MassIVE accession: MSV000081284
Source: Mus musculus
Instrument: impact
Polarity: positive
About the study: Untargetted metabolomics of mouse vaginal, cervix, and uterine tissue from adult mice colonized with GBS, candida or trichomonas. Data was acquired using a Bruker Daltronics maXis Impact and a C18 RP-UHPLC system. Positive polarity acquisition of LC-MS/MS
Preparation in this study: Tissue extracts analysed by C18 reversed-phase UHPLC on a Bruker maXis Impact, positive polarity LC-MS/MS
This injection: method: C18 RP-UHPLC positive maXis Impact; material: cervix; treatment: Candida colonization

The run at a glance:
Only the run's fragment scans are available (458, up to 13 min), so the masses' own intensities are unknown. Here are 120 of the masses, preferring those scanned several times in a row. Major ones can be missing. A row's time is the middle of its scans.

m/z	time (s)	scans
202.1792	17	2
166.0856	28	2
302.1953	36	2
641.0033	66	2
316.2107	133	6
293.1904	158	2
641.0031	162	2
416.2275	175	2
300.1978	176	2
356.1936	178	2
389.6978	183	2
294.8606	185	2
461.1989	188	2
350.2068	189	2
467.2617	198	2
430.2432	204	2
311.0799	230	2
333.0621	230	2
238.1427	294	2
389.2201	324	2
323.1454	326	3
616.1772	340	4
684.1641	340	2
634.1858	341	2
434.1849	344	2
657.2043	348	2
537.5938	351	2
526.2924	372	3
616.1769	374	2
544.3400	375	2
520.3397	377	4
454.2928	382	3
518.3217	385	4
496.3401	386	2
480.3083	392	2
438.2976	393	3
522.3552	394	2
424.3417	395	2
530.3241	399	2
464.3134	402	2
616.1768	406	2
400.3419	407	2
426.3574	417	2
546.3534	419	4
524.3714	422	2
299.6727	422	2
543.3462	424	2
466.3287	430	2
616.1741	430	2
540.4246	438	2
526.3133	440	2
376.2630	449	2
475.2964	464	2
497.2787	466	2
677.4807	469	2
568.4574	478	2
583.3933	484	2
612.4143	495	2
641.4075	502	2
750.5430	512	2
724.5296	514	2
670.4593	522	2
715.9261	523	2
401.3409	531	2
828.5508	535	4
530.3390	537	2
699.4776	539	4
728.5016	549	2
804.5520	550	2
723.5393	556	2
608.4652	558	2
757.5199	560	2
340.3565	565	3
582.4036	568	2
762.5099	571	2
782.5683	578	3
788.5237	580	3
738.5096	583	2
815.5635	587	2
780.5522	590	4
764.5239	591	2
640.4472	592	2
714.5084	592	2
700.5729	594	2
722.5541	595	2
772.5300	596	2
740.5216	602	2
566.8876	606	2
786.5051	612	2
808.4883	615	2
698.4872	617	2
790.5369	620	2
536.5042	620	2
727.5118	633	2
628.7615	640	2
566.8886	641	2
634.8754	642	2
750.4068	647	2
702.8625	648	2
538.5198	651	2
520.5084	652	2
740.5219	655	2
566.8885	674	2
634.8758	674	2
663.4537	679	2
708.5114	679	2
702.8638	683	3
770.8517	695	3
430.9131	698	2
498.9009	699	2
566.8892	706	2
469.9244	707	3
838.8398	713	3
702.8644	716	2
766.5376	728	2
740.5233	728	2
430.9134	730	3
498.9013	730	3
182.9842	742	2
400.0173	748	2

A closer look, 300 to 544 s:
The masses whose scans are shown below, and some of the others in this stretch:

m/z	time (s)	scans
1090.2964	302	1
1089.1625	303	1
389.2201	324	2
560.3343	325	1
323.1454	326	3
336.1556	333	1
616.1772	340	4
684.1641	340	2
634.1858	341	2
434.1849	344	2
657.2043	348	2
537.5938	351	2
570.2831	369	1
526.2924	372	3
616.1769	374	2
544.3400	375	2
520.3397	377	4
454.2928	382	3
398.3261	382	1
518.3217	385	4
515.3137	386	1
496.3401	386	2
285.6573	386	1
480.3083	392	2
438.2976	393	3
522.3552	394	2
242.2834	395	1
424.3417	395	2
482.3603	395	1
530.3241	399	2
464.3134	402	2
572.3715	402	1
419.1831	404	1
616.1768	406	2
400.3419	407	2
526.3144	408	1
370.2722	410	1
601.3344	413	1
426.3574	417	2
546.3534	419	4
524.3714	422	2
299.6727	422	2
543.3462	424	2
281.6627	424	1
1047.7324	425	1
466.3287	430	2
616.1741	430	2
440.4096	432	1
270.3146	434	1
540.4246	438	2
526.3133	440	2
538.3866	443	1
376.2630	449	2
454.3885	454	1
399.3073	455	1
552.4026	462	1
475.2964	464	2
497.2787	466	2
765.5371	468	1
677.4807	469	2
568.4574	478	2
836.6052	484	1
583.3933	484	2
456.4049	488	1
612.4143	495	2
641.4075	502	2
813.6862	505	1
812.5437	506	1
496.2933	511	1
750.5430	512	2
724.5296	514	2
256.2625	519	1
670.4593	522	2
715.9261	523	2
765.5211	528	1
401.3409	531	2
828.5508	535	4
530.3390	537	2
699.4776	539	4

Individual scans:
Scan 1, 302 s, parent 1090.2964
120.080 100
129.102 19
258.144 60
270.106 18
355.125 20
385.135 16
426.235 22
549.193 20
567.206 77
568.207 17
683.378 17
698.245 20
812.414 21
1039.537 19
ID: Fragments with one fitting formula: 120.080 C8H10N+.

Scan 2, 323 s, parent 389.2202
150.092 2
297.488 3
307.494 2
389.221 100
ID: Ion formula probably C21H25N8+. A better scan would help confirm this.

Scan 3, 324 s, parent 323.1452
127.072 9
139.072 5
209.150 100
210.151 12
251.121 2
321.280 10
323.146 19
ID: Ion formula probably C15H24NaO6+. A better scan would help confirm this.

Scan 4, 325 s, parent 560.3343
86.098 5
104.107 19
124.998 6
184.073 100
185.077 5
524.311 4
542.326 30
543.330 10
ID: Mass differences fit H2O to 542.326. Likely formula C28H50NO8P ([M+H]+, ion C28H51NO8P+). Confidence 0.99. Likely class: Glycerophospholipids.

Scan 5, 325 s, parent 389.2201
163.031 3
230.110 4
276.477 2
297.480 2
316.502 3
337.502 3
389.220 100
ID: Ion formula probably C23H30N2NaO2+. A better scan would help confirm this.

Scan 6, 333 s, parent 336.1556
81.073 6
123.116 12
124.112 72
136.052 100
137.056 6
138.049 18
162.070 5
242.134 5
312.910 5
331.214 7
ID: Ion formula probably C15H27ClNO5+. Confidence 0.50.
Ranked candidates for C15H26ClNO5 [M+H]+:
- 15% CC1(C)CC(OC(=O)CCC(=O)O)CC(C)(C)N1OCCCl (in silico)
- 85% not listed

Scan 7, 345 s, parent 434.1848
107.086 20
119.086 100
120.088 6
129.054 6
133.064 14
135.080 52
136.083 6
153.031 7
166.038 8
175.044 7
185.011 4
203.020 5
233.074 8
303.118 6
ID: Fragments with one fitting formula: 119.086 C9H11+, 107.086 C8H11+.

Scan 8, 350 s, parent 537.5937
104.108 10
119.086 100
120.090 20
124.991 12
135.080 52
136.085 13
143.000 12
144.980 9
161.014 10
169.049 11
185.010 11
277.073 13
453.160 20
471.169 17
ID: Fragments with one fitting formula: 119.086 C9H11+, 104.108 C5H14NO+.

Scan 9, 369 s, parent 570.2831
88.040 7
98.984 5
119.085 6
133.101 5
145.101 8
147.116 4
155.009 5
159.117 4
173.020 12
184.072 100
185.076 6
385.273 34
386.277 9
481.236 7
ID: Probably LPS 22:6, C28H44NO9P, as [M+H]+. Confidence 0.81.

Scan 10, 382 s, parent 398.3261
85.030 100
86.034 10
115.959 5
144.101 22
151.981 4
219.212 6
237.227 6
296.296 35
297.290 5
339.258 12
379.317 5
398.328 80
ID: Ion formula C23H44NO4+; adduct and structure open. A better scan would help confirm this.

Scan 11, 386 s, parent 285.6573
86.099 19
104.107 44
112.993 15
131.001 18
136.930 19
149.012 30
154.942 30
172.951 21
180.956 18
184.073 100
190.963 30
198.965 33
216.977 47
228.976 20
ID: Reads as inorganic or metal-containing ion. A better scan would help confirm this. Confidence 0.73.

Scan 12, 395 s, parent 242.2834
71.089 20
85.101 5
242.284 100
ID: Ion formula C16H36N+; adduct and structure open. A better scan would help confirm this.

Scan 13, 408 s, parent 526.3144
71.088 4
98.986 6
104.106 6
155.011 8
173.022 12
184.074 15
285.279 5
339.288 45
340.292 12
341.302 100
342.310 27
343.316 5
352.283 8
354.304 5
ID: Ion formula C24H49NO9P+; adduct and structure open.

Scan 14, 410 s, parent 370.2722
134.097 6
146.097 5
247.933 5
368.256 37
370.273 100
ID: Ion formula probably C24H36NO2+. A better scan would help confirm this.

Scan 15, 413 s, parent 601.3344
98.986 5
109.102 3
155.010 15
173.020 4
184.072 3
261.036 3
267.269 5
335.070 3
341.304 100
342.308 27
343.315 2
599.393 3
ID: Probably LPI 18:0, C27H53O12P, as [M+H]+. Confidence 0.78.

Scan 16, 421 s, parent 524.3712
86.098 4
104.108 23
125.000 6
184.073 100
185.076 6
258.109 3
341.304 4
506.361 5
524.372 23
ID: Lipid: LPC 18:0 (C26H54NO7P, [M+H]+). Branching and the place of the chain on the backbone are not determined.

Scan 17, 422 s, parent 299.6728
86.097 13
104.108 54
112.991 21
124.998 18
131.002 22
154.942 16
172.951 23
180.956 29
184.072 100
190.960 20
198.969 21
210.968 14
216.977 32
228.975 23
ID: Fragments with one fitting formula: 86.097 C5H12N+.

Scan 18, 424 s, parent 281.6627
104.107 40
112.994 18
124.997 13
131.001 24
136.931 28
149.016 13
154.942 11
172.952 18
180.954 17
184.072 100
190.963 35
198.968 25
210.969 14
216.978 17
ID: Reads as inorganic or metal-containing ion. A better scan would help confirm this. Confidence 0.71.

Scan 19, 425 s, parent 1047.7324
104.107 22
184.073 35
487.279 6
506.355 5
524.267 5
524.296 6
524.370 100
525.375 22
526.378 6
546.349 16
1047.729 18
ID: Comes out with scan 16, and together they fit one molecule, C26H54NO7P, as [M+H]+ there and [2M+H]+ here. The ion is then C52H109N2O14P2+.

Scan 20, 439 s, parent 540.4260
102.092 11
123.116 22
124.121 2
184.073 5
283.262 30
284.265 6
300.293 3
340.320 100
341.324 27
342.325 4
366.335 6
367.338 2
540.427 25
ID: Likely formula C31H57NO6 ([M+H]+, ion C31H58NO6+). Confidence 0.81. Likely class: Fatty Acyls.
Ranked candidates for C31H57NO6 [M+H]+:
- 23% CCCCCCCCCCCCCCCC(=O)OCCN1C(C)(C)CC(OC(=O)CCC(=O)O)CC1(C)C (in silico)
- 77% not listed

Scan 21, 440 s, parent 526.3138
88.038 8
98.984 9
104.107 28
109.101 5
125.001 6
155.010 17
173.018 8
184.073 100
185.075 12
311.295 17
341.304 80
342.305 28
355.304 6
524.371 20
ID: A weak lead: LPS 18:0, C24H48NO9P, [M+H]+. Confidence 0.57.

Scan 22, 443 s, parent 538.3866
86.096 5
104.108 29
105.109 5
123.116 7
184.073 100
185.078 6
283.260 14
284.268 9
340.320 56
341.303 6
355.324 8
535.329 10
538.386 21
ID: A weak lead: LPC 19:0, C27H56NO7P, [M+H]+. Confidence 0.64.

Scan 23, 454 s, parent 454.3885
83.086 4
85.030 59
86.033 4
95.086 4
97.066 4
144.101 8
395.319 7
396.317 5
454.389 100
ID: Ion formula C27H52NO4+; adduct and structure open. A better scan would help confirm this.

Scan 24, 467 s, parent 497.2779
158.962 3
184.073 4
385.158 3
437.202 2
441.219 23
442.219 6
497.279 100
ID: Tentatively Cc1c(C)c(S(=O)(=O)NC(N)=NCCCC(N)C(=O)OC(C)(C)C)c(C)c2c1OC(C)(C)CC2 (C24H40N4O5S, [M+H]+). A better scan would help confirm this. Confidence 0.53.
Ranked candidates for C24H40N4O5S [M+H]+:
- 53% Cc1c(C)c(S(=O)(=O)NC(N)=NCCCC(N)C(=O)OC(C)(C)C)c(C)c2c1OC(C)(C)CC2
- 47% not listed

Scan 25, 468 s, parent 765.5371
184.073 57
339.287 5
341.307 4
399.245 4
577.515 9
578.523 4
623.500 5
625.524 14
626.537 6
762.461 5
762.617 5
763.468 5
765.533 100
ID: Likely formula C39H74NO10P ([M+NH4]+, ion C39H78N2O10P+). Confidence 0.73.

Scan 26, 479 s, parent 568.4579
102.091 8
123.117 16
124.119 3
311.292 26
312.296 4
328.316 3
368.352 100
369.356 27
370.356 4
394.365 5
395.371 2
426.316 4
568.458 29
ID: Likely formula C33H61NO6 ([M+H]+, ion C33H62NO6+). A better scan would help confirm this. Confidence 0.82.
Ranked candidates for C33H61NO6 [M+H]+:
- 18% CCCCCCCCCCCCCCCCCC(=O)OCCN1C(C)(C)CC(OC(=O)CCC(=O)O)CC1(C)C (in silico)
- 82% not listed

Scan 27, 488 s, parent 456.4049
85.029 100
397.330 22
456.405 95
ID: Mass differences fit C3H9N to 397.330. Ion formula C27H54NO4+; adduct and structure open. A better scan would help confirm this.

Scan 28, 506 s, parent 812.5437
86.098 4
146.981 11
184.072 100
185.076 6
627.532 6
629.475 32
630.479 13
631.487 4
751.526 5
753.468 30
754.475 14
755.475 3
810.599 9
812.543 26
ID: Mass differences fit C3H9N to 753.468. Ion formula probably C42H80NNaO10P+. Confidence 0.62.

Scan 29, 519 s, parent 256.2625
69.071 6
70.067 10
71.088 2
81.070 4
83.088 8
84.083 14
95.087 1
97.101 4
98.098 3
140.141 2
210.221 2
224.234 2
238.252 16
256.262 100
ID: Mass differences fit H2O to 238.252, C2H6O to 210.221. Ion formula C16H34NO+; adduct and structure open. A better scan would help confirm this.

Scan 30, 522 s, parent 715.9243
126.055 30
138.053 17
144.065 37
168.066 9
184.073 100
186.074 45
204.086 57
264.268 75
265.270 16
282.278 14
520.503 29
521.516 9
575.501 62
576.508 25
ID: Fragments with one fitting formula: 144.065 C6H10NO3+, 126.055 C6H8NO2+.

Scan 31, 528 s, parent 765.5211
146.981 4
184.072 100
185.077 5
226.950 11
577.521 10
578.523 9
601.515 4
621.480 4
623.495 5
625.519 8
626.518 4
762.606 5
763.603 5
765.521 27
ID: Ion formula probably C41H76NNaO8P+. What was isolated is the M+1 isotope of that ion. Confidence 0.51.

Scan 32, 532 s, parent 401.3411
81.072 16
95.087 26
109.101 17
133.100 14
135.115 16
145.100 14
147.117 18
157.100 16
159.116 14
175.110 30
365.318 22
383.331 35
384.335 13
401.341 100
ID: Mass differences fit H2O to 383.331. Ion formula C27H45O2+; adduct and structure open. A better scan would help confirm this.

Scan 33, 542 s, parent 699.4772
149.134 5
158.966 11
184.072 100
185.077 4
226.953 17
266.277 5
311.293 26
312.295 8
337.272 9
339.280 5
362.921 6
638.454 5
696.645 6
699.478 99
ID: A weak lead: PC 30:4, C38H68NO8P, [M+H]+. What was isolated is the M+1 isotope of that ion. Confidence 0.51.

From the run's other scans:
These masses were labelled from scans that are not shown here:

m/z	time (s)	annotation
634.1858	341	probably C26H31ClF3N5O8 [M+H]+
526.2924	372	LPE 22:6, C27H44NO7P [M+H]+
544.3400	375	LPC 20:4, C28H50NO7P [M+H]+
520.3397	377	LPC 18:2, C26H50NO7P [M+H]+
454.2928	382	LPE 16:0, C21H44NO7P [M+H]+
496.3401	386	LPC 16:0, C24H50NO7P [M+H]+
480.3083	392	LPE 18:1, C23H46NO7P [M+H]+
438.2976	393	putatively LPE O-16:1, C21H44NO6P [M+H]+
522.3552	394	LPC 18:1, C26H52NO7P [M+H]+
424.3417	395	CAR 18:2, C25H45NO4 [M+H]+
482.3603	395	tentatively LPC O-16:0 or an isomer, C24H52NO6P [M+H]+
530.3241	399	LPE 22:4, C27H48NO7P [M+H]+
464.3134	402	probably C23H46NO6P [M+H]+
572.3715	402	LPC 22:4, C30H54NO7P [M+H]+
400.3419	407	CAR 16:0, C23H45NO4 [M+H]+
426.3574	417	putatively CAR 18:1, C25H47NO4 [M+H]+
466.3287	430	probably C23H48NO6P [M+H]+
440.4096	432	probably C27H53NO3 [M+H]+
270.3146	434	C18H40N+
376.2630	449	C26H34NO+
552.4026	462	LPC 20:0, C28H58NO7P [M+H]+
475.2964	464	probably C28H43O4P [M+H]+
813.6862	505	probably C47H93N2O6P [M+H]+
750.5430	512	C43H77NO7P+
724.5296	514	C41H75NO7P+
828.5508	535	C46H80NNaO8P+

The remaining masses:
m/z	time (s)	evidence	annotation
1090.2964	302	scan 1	no label
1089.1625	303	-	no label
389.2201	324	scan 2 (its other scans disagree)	tentatively C21H25N8+
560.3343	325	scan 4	probably C28H50NO8P [M+H]+
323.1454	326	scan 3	tentatively C15H24NaO6+
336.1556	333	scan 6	tentatively C15H27ClNO5+
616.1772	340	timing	probably [M+H-H2O]+ of the molecule that gives 634.1858 (C26H31ClF3N5O8)
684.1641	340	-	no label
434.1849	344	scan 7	no label
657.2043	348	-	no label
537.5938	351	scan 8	no label
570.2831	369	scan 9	likely LPS 22:6, C28H44NO9P [M+H]+
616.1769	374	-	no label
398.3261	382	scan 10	probably C23H44NO4+
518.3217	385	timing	probably [M+Na]+ of the molecule that gives 496.3401 (LPC 16:0)
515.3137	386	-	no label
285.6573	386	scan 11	probably an inorganic or metal-containing ion
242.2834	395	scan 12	probably C16H36N+
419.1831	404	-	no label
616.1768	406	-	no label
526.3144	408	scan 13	probably C24H49NO9P+
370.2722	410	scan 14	tentatively C24H36NO2+
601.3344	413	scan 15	likely LPI 18:0, C27H53O12P [M+H]+
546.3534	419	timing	probably [M+Na]+ of the molecule that gives 524.3714 (LPC 18:0)
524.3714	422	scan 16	LPC 18:0, C26H54NO7P [M+H]+
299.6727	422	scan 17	no label
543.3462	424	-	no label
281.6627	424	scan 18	probably an inorganic or metal-containing ion
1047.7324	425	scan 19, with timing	probably [2M+H]+ of the molecule that gives 524.3714 (LPC 18:0)
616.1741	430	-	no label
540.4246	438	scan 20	probably C31H57NO6 [M+H]+
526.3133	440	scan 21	tentatively LPS 18:0, C24H48NO9P [M+H]+
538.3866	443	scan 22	tentatively LPC 19:0, C27H56NO7P [M+H]+
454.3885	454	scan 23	probably C27H52NO4+
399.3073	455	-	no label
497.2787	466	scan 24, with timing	tentatively Cc1c(C)c(S(=O)(=O)NC(N)=NCCCC(N)C(=O)OC(C)(C)C)c(C)c2c1OC(C)(C)CC2, C24H40N4O5S [M+H]+, though it may just be [M+Na]+ of the molecule that gives 475.2964 (C28H43O4P)
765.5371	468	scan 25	probably C39H74NO10P [M+NH4]+
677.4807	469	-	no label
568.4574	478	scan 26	probably C33H61NO6 [M+H]+
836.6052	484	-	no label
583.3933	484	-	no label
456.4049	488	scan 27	probably C27H54NO4+
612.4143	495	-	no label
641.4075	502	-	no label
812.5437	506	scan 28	tentatively C42H80NNaO10P+
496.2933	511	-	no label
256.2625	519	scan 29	probably C16H34NO+
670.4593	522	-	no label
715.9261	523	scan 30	no label
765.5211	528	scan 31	perhaps an isotope peak of C41H76NNaO8P+
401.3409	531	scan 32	probably C27H45O2+
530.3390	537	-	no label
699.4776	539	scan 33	perhaps an isotope peak of C38H69NO8P+

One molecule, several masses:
- At 341 s, 2 masses probably come from one molecule, C26H31ClF3N5O8: 634.1858 [M+H]+ and 616.1772 [M+H-H2O]+.
- At 386 s, 2 masses probably come from one molecule, LPC 16:0 (C24H50NO7P): 496.3401 [M+H]+ and 518.3217 [M+Na]+.
- At 422 s, 3 masses probably come from one molecule, LPC 18:0 (C26H54NO7P): 524.3714 [M+H]+, 546.3534 [M+Na]+ and 1047.7324 [2M+H]+.